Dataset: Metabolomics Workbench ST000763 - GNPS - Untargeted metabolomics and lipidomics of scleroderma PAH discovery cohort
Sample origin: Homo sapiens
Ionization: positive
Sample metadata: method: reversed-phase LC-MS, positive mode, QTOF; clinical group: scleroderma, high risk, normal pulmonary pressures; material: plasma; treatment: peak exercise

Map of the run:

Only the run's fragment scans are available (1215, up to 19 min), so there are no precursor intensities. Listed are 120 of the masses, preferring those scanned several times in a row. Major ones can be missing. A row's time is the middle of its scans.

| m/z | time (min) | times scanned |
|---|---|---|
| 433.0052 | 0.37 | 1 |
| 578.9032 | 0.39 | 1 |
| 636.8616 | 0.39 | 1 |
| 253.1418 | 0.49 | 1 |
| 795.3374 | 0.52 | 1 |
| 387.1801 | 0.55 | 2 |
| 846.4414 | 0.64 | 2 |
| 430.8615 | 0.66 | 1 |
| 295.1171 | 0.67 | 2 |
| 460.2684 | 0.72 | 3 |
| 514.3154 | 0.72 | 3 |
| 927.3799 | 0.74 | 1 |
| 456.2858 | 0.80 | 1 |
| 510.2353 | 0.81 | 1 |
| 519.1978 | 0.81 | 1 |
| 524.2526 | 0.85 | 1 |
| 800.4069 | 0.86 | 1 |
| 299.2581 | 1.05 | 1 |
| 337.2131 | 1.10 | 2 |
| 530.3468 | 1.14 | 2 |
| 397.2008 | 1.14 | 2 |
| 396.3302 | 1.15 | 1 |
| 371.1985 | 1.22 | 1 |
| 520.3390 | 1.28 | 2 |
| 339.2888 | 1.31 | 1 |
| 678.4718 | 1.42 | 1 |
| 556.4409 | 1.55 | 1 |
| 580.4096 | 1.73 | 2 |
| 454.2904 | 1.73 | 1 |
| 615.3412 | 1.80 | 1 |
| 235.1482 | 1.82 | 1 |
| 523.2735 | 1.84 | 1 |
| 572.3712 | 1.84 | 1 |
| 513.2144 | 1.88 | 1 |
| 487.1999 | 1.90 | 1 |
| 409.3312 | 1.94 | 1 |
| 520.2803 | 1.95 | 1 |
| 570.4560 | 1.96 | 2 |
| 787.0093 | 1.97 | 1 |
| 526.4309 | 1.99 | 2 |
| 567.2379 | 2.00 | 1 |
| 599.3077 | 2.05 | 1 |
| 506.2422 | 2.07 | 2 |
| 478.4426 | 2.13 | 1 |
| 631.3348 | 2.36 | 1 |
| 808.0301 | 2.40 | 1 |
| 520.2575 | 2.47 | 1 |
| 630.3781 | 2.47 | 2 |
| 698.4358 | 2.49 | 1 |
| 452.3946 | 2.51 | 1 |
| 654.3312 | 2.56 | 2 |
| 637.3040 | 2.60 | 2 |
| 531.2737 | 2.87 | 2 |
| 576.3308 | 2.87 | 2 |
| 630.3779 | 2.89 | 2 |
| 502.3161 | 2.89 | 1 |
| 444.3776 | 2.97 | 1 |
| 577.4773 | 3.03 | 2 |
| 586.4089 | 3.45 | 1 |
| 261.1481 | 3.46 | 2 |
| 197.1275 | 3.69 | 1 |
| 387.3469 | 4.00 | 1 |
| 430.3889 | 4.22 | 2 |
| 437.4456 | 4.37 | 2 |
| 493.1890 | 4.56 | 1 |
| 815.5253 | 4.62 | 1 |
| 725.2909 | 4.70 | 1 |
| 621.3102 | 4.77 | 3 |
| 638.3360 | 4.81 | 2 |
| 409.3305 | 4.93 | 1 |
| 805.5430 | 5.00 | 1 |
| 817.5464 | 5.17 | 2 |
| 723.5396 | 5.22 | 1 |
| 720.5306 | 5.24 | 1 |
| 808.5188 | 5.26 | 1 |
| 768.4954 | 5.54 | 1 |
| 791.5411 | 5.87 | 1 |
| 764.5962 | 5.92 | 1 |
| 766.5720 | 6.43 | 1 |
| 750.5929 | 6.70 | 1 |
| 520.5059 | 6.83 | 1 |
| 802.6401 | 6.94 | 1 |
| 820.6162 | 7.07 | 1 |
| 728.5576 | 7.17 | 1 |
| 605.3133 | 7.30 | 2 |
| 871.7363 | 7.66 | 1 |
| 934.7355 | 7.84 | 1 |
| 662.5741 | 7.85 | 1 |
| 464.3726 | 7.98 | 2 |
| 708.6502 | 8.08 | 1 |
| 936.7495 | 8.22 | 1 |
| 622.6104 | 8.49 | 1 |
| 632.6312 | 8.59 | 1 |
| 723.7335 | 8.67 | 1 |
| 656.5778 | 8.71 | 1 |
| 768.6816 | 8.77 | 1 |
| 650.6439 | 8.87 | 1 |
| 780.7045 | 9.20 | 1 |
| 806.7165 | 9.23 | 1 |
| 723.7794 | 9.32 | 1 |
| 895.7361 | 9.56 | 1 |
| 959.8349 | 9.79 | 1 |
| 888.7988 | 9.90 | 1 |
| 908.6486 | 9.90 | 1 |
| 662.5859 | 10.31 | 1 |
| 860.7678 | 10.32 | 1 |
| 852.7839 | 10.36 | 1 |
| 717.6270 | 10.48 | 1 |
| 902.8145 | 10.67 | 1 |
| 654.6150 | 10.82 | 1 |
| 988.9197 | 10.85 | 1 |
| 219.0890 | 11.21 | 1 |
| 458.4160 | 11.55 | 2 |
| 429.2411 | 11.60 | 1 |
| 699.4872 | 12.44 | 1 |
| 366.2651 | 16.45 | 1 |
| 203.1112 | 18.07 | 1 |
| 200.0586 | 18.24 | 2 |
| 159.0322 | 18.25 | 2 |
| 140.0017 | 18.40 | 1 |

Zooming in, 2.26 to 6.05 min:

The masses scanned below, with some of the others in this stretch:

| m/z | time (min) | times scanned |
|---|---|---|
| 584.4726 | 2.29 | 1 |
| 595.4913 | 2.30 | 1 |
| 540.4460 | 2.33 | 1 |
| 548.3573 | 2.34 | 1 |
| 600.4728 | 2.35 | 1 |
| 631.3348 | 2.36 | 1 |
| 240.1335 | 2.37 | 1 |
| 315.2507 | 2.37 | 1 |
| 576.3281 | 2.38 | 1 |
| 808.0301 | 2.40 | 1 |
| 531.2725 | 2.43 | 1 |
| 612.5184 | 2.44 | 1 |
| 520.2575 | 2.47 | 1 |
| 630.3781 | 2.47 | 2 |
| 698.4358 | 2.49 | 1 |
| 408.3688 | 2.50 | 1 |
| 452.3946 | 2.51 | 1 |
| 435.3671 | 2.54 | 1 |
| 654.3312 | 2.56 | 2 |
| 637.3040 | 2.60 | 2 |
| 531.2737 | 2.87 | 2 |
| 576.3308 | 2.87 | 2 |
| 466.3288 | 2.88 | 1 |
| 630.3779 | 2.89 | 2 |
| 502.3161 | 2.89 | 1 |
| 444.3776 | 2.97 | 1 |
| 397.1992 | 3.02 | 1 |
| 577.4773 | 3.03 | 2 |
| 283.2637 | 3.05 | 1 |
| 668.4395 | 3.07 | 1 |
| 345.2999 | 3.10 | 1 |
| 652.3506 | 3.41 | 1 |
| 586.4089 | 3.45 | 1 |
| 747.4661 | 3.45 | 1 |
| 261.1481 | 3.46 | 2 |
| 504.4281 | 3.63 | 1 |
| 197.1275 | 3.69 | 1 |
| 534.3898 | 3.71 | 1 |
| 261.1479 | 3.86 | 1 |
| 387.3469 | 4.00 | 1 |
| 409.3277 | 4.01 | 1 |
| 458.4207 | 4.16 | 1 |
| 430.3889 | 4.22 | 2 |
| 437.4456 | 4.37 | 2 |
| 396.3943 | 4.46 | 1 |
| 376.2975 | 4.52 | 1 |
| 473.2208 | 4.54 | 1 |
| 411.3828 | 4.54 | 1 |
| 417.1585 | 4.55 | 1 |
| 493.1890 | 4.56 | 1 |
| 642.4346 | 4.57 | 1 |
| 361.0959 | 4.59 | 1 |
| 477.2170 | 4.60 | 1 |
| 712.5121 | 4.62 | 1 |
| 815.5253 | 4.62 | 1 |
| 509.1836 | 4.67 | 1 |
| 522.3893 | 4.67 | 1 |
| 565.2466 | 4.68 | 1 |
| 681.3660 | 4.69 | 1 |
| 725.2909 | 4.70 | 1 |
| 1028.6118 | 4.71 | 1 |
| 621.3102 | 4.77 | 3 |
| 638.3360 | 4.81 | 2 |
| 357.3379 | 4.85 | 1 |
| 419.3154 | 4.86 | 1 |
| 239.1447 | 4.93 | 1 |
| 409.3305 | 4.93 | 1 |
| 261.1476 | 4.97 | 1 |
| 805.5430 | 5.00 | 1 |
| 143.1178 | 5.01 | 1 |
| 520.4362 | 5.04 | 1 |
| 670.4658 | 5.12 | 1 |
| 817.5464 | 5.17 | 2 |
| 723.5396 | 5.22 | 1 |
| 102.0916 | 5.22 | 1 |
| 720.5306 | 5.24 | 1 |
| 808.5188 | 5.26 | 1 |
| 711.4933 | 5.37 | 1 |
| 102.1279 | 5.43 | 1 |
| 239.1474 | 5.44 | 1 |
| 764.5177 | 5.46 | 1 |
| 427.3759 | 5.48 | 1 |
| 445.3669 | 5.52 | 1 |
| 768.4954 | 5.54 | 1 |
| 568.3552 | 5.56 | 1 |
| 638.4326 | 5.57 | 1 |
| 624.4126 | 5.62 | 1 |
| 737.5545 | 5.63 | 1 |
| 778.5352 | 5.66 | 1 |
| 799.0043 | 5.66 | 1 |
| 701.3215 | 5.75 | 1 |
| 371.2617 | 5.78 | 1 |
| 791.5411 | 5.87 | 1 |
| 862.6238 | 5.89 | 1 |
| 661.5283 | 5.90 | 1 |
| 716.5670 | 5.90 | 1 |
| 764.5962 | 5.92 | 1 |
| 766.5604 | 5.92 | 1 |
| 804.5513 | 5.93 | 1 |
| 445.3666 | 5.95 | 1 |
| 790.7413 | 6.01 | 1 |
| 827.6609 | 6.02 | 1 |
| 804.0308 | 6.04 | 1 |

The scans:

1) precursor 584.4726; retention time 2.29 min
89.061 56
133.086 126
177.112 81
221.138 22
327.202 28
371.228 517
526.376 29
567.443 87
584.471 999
Tentatively CCCCCCCCCCCCCCOCCOCCOCCOCCOCCOCCOCCOCCO or a related isomer (C30H62O9, [M+NH4]+). (p = 0.51).
Assigned peaks:
  m/z 133.086 C6H13O3+
  m/z 177.112 C8H17O4+
  m/z 221.138 C10H21O5+
  m/z 327.202 C14H31O8+
  m/z 371.228 C16H35O9+
  m/z 584.471 precursor
Candidates for C30H62O9 [M+NH4]+, with the chance of each:
  CCCCCCCCCCCCCCOCCOCCOCCOCCOCCOCCOCCOCCO 39%
  CCCCCCCCCCCCC(C)OCCOCCOCCOCCOCCOCCOCCOCCO (in silico) 5%
  other 56%

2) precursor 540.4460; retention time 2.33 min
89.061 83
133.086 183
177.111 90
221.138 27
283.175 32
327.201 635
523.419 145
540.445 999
Ion C28H62NO8+, likely [M+NH4]+ of C28H58O8; structure open. (p = 0.87).
Assigned peaks:
  m/z 283.175 C12H27O7+
  m/z 327.201 C14H31O8+
  m/z 523.419 C28H59O8+
  m/z 540.445 precursor
Candidates for C28H58O8 [M+NH4]+, with the chance of each:
  CCCCCCCCCCCCCCOCCOCCOCCOCCOCCOCCOCCO 26%
  CCCCCCCCCCCCC(C)OCCOCCOCCOCCOCCOCCOCCO (in silico) 6%
  other 68%

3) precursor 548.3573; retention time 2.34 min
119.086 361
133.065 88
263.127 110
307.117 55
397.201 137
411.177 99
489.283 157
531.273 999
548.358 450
Ion formula probably C26H54NNaO7P+. What was isolated is the M+2 isotope of that ion.

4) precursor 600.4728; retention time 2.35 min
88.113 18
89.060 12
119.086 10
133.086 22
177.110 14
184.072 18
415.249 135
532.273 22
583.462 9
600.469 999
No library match. No formula scored well. Low-mass fragments fit 133.086 C6H13O3+, 119.086 C9H11+, 89.060 C4H9O2+, 88.113 C5H14N+.

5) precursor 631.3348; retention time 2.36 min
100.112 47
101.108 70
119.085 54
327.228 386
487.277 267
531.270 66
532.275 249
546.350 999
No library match. No formula scored well. Low-mass fragments fit 119.085 C9H11+, 101.108 C5H13N2+.

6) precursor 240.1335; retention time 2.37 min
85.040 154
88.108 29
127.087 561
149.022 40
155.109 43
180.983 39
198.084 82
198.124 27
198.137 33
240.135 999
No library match. Formula candidates: C11H18N3O3+ 0.35. Low-mass fragments fit 127.087 C6H11N2O+, 85.040 C3H5N2O+.

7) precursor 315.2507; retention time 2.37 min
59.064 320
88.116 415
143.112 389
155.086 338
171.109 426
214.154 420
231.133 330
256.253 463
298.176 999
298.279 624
Ion formula C18H35O4+; adduct and structure open. A better scan would help confirm this. Some main peaks are unassigned, so the spectrum may be mixed.

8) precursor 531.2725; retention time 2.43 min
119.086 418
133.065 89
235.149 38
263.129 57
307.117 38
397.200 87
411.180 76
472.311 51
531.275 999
Ion formula probably C33H39O6+. This ion alone may not settle the call. (p = 0.63).
Assigned peaks:
  m/z 119.086 C9H11+
  m/z 133.065 C9H9O+
  m/z 235.149 C18H19+
  m/z 263.129 C15H19O4+
  m/z 307.117 C16H19O6+
  m/z 397.200 C24H29O5+
  m/z 411.180 C24H27O6+
  m/z 531.275 precursor

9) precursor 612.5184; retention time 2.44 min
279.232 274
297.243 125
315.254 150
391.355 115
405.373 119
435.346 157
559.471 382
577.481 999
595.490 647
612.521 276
Ion C36H70NO6+, likely [M+NH4]+ of C36H66O6; structure open. (p = 0.86).
Assigned peaks:
  m/z 279.232 C18H31O2+
  m/z 297.243 C18H33O3+
  m/z 315.254 C18H35O4+
  m/z 405.373 C27H49O2+
  m/z 559.471 C36H63O4+
  m/z 577.481 C36H65O5+
  m/z 612.521 precursor

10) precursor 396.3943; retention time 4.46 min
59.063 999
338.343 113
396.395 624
Ion formula probably C24H50N3O+. This ion alone may not settle the call. Some main peaks are unassigned, so the spectrum may be mixed.

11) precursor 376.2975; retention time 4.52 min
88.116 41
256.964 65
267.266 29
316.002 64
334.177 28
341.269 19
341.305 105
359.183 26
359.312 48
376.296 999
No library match. No formula scored well.

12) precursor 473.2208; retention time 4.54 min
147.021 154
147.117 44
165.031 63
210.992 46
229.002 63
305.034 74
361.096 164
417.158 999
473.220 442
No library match. Formula candidates: C23H39O6P2+ 0.33.

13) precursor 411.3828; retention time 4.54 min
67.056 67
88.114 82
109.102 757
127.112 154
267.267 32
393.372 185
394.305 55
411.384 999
Ion formula probably C26H51O3+. A better scan would help confirm this. (p = 0.77).
Assigned peaks:
  m/z 109.102 C8H13+
  m/z 127.112 C8H15O+
  m/z 393.372 C26H49O2+
  m/z 411.384 precursor

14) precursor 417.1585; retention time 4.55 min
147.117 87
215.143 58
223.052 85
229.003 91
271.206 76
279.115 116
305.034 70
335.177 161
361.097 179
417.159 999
Likely CC(C)(C)c1ccc(OP2OCC3(COP(O)OC3)CO2)c(C(C)(C)C)c1 (C19H30O6P2, [M+H]+). (p = 0.79). Class: Benzene and substituted derivatives.
Assigned peaks:
  m/z 147.117 C11H15+
  m/z 215.143 C15H19O+
  m/z 223.052 C11H12O3P+
  m/z 229.003 C5H11O6P2+ from *OP1OCC2(COP(O)OC2)CO1
  m/z 279.115 C15H20O3P+
  m/z 305.034 C11H15O6P2+
  m/z 335.177 C19H28O3P+
  m/z 361.097 C15H23O6P2+
  m/z 417.159 precursor
Candidates for C19H30O6P2 [M+H]+, with the chance of each:
  CC(C)(C)c1ccc(OP2OCC3(COP(O)OC3)CO2)c(C(C)(C)C)c1 79%
  other 21%

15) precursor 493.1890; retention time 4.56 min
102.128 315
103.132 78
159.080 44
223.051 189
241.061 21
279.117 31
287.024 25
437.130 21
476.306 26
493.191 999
Ion formula probably C25H35O6P2+. A better scan would help confirm this.

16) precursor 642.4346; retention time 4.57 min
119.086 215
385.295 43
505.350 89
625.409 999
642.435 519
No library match. Formula candidates: C33H60N3O9+ 0.19. Neutral losses: NH3 to 625.409. Low-mass fragments fit 119.086 C9H11+.

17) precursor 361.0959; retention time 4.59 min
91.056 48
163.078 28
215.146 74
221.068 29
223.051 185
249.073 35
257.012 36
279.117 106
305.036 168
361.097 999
Ion formula probably C15H23O6P2+. May be an in-source fragment.

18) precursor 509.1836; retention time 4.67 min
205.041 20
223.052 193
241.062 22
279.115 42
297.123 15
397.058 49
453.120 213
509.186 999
Likely metal adduct ion. (p = 0.66)

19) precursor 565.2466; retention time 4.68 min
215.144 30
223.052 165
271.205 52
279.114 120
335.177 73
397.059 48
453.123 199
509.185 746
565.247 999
Ion formula probably C29H43O7P2+. (p = 0.58).
Assigned peaks:
  m/z 215.144 C15H19O+
  m/z 223.052 C11H12O3P+
  m/z 271.205 C19H27O+
  m/z 279.114 C15H20O3P+
  m/z 397.059 C17H19O7P2+
  m/z 453.123 C21H27O7P2+
  m/z 509.185 C25H35O7P2+
  m/z 565.247 precursor

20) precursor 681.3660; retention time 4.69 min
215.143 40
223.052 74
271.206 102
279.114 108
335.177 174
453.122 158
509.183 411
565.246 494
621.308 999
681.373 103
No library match. Formula candidates: C30H58NaO15+ 0.12.

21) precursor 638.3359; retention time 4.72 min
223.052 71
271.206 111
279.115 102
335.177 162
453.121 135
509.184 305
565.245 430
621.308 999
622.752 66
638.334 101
Ion formula probably C33H54NO7P2+.

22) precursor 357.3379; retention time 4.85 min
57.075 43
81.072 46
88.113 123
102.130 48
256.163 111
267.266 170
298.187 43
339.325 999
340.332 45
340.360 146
Ion formula probably C22H45O3+. This ion alone may not settle the call. (p = 0.57).
Assigned peaks:
  m/z 339.325 C22H43O2+

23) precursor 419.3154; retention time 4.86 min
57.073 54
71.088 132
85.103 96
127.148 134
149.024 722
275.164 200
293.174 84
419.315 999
Likely Diisononyl phthalate, CC(C)CCCCCCOC(=O)c1ccccc1C(=O)OCCCCCCC(C)C or a close isomer (C26H42O4, [M+H]+). (p = 0.76). Class: Benzene and substituted derivatives.
Assigned peaks:
  m/z 127.148 C9H19+
  m/z 149.024 C8H5O3+
  m/z 275.164 C17H23O3+
  m/z 293.174 C17H25O4+
  m/z 419.315 precursor

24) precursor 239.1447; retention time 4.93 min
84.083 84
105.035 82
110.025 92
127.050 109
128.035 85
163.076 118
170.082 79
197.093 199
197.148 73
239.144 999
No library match. No formula scored well.

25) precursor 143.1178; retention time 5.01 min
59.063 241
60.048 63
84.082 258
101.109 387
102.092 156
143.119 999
Ion formula probably C7H15N2O+. This ion alone may not settle the call.

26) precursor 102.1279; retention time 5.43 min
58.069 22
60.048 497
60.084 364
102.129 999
Ion formula probably C6H16N+.

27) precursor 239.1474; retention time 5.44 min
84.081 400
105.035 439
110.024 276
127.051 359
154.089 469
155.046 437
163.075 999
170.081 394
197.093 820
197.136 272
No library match. No formula scored well. Low-mass fragments fit 84.081 C5H10N+.

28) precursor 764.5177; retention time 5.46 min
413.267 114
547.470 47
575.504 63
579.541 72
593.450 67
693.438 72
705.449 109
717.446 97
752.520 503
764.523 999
Ion C41H76NNaO8P+, likely [M+Na]+ of C41H76NO8P; structure open. A better scan would help confirm this. (p = 0.70).
Assigned peaks:
  m/z 579.541 C40H69NO+•
  m/z 693.438 C36H65NNaO8P+•
  m/z 705.449 C38H67NaO8P+
  m/z 764.523 precursor

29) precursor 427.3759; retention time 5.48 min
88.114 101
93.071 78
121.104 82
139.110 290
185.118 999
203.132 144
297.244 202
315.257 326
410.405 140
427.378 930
Ion C26H51O4+, likely [M+H]+ of C26H50O4; structure open. A better scan would help confirm this. (p = 0.76).
Assigned peaks:
  m/z 185.118 C10H17O3+
  m/z 297.244 C18H33O3+
  m/z 427.378 precursor
Candidates for C26H50O4 [M+H]+, with the chance of each:
  Dioctyl sebacate, CCCCCCCCOC(=O)CCCCCCCCC(=O)OCCCCCCCC 11%
  bis (2ethylhexyl) sebacate, CCCCC(CC)COC(=O)CCCCCCCCC(=O)OCC(CC)CCCC 9%
  other 80%

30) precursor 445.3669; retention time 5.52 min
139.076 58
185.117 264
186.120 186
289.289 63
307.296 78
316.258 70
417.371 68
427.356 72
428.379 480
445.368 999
Ion formula probably C29H49O3+. A better scan would help confirm this.

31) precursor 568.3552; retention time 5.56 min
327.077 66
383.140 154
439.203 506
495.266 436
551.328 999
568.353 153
Ion C34H51NO4P+, likely [M+NH4]+ of C34H47O4P; structure open. (p = 0.90).
Assigned peaks:
  m/z 327.077 C18H16O4P+
  m/z 383.140 C22H24O4P+
  m/z 439.203 C26H32O4P+
  m/z 495.266 C30H40O4P+
  m/z 551.328 C34H48O4P+
  m/z 568.353 precursor
Candidates for C34H47O4P [M+NH4]+, with the chance of each:
  bis(2,4-ditert-butylphenyl) phenyl phosphate, CC(C)(C)c1ccc(OP(=O)(Oc2ccccc2)Oc2ccc(C(C)(C)C)cc2C(C)(C)C)c(C(C)(C)C)c1 22%
  CC(C)(C)c1ccc(OP(=O)(Oc2ccc(C(C)(C)C)cc2)Oc2ccc(C(C)(C)C)cc2C(C)(C)C)cc1 (in silico) 12%
  other 66%

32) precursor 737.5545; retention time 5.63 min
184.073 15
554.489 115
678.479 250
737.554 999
Ion formula C40H79N2NaO6P+; adduct and structure open.

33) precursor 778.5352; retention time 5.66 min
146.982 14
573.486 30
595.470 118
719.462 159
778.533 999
Ion formula probably C42H78NNaO8P+. (p = 0.51).
Assigned peaks:
  m/z 146.982 C2H5NaO4P+
  m/z 719.462 C39H69NaO8P+
  m/z 778.533 precursor

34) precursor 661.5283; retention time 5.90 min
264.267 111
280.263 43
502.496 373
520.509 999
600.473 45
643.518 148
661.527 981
Probably PE-Cer 34:1;O2, C36H73N2O6P, as [M+H]+. (p = 0.73).
Assigned peaks:
  m/z 280.263 C18H34NO+
  m/z 520.509 C34H66NO2+
  m/z 600.473 C34H67NO5P+
  m/z 643.518 C36H72N2O5P+
  m/z 661.527 precursor

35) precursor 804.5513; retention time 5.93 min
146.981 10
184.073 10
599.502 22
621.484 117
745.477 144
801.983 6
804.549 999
Ion C44H80NNaO8P+, likely [M+Na]+ of C44H80NO8P; structure open. (p = 0.74). Class: Glycerophospholipids.
Assigned peaks:
  m/z 146.981 C2H5NaO4P+
  m/z 745.477 C41H71NaO8P+
  m/z 804.549 precursor

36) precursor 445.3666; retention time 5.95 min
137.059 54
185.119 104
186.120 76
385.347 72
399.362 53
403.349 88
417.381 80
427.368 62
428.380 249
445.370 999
Ion formula C29H49O3+; adduct and structure open. A better scan would help confirm this.

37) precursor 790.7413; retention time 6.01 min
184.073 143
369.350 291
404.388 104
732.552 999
Ion formula probably C54H96NO2+. Some main peaks are unassigned, so the spectrum may be mixed.

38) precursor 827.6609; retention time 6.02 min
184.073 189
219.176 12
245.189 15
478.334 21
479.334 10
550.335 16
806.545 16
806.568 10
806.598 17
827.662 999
Ion formula probably C47H92N2O7P+.
Assigned peaks:
  m/z 184.073 C5H15NO4P+
  m/z 219.176 C15H23O+
  m/z 245.189 C17H25O+
  m/z 827.662 precursor

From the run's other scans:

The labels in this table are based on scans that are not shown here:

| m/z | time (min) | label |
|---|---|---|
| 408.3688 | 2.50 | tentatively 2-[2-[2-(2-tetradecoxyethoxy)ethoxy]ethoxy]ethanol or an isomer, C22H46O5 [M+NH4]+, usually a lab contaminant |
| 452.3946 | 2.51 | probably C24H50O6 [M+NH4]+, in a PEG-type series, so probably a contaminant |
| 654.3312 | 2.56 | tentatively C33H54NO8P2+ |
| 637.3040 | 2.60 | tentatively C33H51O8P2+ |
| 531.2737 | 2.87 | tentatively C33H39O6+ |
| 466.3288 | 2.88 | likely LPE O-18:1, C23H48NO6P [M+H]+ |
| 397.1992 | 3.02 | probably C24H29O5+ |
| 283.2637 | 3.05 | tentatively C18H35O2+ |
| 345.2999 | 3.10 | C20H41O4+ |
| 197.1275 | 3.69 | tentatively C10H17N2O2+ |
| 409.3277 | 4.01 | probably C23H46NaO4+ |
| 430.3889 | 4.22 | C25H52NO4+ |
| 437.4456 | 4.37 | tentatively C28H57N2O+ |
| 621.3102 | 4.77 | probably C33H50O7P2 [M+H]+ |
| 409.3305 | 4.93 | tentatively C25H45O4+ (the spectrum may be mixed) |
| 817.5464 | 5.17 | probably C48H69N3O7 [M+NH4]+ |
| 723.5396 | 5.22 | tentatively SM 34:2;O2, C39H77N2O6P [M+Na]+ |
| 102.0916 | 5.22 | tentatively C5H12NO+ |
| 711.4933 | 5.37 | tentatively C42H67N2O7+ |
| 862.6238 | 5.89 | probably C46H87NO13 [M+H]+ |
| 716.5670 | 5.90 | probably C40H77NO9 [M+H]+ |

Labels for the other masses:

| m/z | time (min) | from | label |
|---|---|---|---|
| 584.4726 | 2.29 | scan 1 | tentatively CCCCCCCCCCCCCCOCCOCCOCCOCCOCCOCCOCCOCCO or an isomer, C30H62O9 [M+NH4]+, usually a lab contaminant |
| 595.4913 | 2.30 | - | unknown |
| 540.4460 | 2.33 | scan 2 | probably C28H58O8 [M+NH4]+, in a PEG-type series, so probably a contaminant |
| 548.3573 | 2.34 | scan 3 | perhaps an isotope peak of C26H54NNaO7P+ |
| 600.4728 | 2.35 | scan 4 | unknown |
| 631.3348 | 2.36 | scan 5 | unknown |
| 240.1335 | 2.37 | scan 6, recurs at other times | unknown (perhaps background, or a peak's tail) |
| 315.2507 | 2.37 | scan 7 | probably C18H35O4+ (the spectrum may be mixed) |
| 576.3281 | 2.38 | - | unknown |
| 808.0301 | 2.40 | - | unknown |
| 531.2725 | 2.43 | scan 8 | tentatively C33H39O6+ |
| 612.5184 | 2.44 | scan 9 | probably C36H66O6 [M+NH4]+ |
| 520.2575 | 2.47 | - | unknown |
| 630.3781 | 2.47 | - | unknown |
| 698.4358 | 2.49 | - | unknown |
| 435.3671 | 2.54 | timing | probably [M+H]+ of the molecule that gives 452.3946 (C24H50O6), in a PEG-type series, so probably a contaminant |
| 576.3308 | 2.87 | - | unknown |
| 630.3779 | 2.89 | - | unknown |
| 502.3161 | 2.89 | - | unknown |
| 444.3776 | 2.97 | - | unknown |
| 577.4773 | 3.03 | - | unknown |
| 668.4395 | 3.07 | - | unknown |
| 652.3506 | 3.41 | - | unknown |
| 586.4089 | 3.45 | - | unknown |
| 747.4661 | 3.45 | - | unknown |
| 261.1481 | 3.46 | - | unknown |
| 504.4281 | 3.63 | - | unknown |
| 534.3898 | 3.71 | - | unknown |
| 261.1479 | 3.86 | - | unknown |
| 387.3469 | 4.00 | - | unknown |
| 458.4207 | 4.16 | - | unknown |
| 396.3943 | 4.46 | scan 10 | tentatively C24H50N3O+ (the spectrum may be mixed) |
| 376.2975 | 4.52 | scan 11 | unknown |
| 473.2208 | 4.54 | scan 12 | unknown |
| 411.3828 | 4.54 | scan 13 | tentatively C26H51O3+ |
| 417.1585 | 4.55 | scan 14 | likely CC(C)(C)c1ccc(OP2OCC3(COP(O)OC3)CO2)c(C(C)(C)C)c1, C19H30O6P2 [M+H]+, usually a lab contaminant |
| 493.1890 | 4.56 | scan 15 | tentatively C25H35O6P2+ |
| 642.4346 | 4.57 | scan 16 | unknown |
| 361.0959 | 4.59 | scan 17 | tentatively C15H23O6P2+ |
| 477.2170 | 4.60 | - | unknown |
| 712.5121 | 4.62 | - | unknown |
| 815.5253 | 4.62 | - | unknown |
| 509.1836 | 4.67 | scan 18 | probably a metal adduct ion |
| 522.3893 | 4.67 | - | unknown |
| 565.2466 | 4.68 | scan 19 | tentatively C29H43O7P2+ |
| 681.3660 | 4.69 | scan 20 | unknown |
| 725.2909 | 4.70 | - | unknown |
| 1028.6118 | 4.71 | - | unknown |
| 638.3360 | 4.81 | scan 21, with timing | probably [M+NH4]+ of the molecule that gives 621.3102 (C33H50O7P2) |
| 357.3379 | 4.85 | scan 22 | tentatively C22H45O3+ |
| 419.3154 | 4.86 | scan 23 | likely Diisononyl phthalate or an isomer, C26H42O4 [M+H]+, usually a lab contaminant |
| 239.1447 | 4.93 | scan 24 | unknown |
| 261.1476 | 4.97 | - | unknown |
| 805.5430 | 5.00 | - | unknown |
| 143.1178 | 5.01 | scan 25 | tentatively C7H15N2O+ |
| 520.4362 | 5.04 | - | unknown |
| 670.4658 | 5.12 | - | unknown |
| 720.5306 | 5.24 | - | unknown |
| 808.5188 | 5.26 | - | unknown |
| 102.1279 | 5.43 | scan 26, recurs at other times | tentatively C6H16N+ (perhaps background, or a peak's tail) |
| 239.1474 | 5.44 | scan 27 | unknown |
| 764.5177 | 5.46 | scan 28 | probably C41H76NO8P [M+Na]+ |
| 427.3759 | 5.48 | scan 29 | probably C26H50O4 [M+H]+ |
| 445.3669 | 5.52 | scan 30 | tentatively C29H49O3+ |
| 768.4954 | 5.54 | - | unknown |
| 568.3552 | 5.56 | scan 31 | probably C34H47O4P [M+NH4]+ |
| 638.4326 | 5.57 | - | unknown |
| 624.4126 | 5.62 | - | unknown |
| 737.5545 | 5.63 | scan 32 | probably C40H79N2NaO6P+ |
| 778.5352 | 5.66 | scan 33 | tentatively C42H78NNaO8P+ |
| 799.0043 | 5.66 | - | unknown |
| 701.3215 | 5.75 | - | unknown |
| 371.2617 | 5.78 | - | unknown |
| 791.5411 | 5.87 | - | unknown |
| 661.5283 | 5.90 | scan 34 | likely PE-Cer 34:1;O2, C36H73N2O6P [M+H]+ |
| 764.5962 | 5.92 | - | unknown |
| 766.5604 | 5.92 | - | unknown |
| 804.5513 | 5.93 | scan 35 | probably C44H80NO8P [M+Na]+ |
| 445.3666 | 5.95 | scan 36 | probably C29H49O3+ |
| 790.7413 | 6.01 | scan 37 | tentatively C54H96NO2+ (the spectrum may be mixed) |
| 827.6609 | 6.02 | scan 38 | tentatively C47H92N2O7P+ |
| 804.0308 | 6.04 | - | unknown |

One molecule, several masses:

- At 2.51 min, 2 masses probably come from one molecule, C24H50O6, in a PEG-type series, so probably a contaminant: 452.3946 [M+NH4]+ and 435.3671 [M+H]+.
- At 4.77 min, 2 masses probably come from one molecule, C33H50O7P2: 621.3102 [M+H]+ and 638.3360 [M+NH4]+.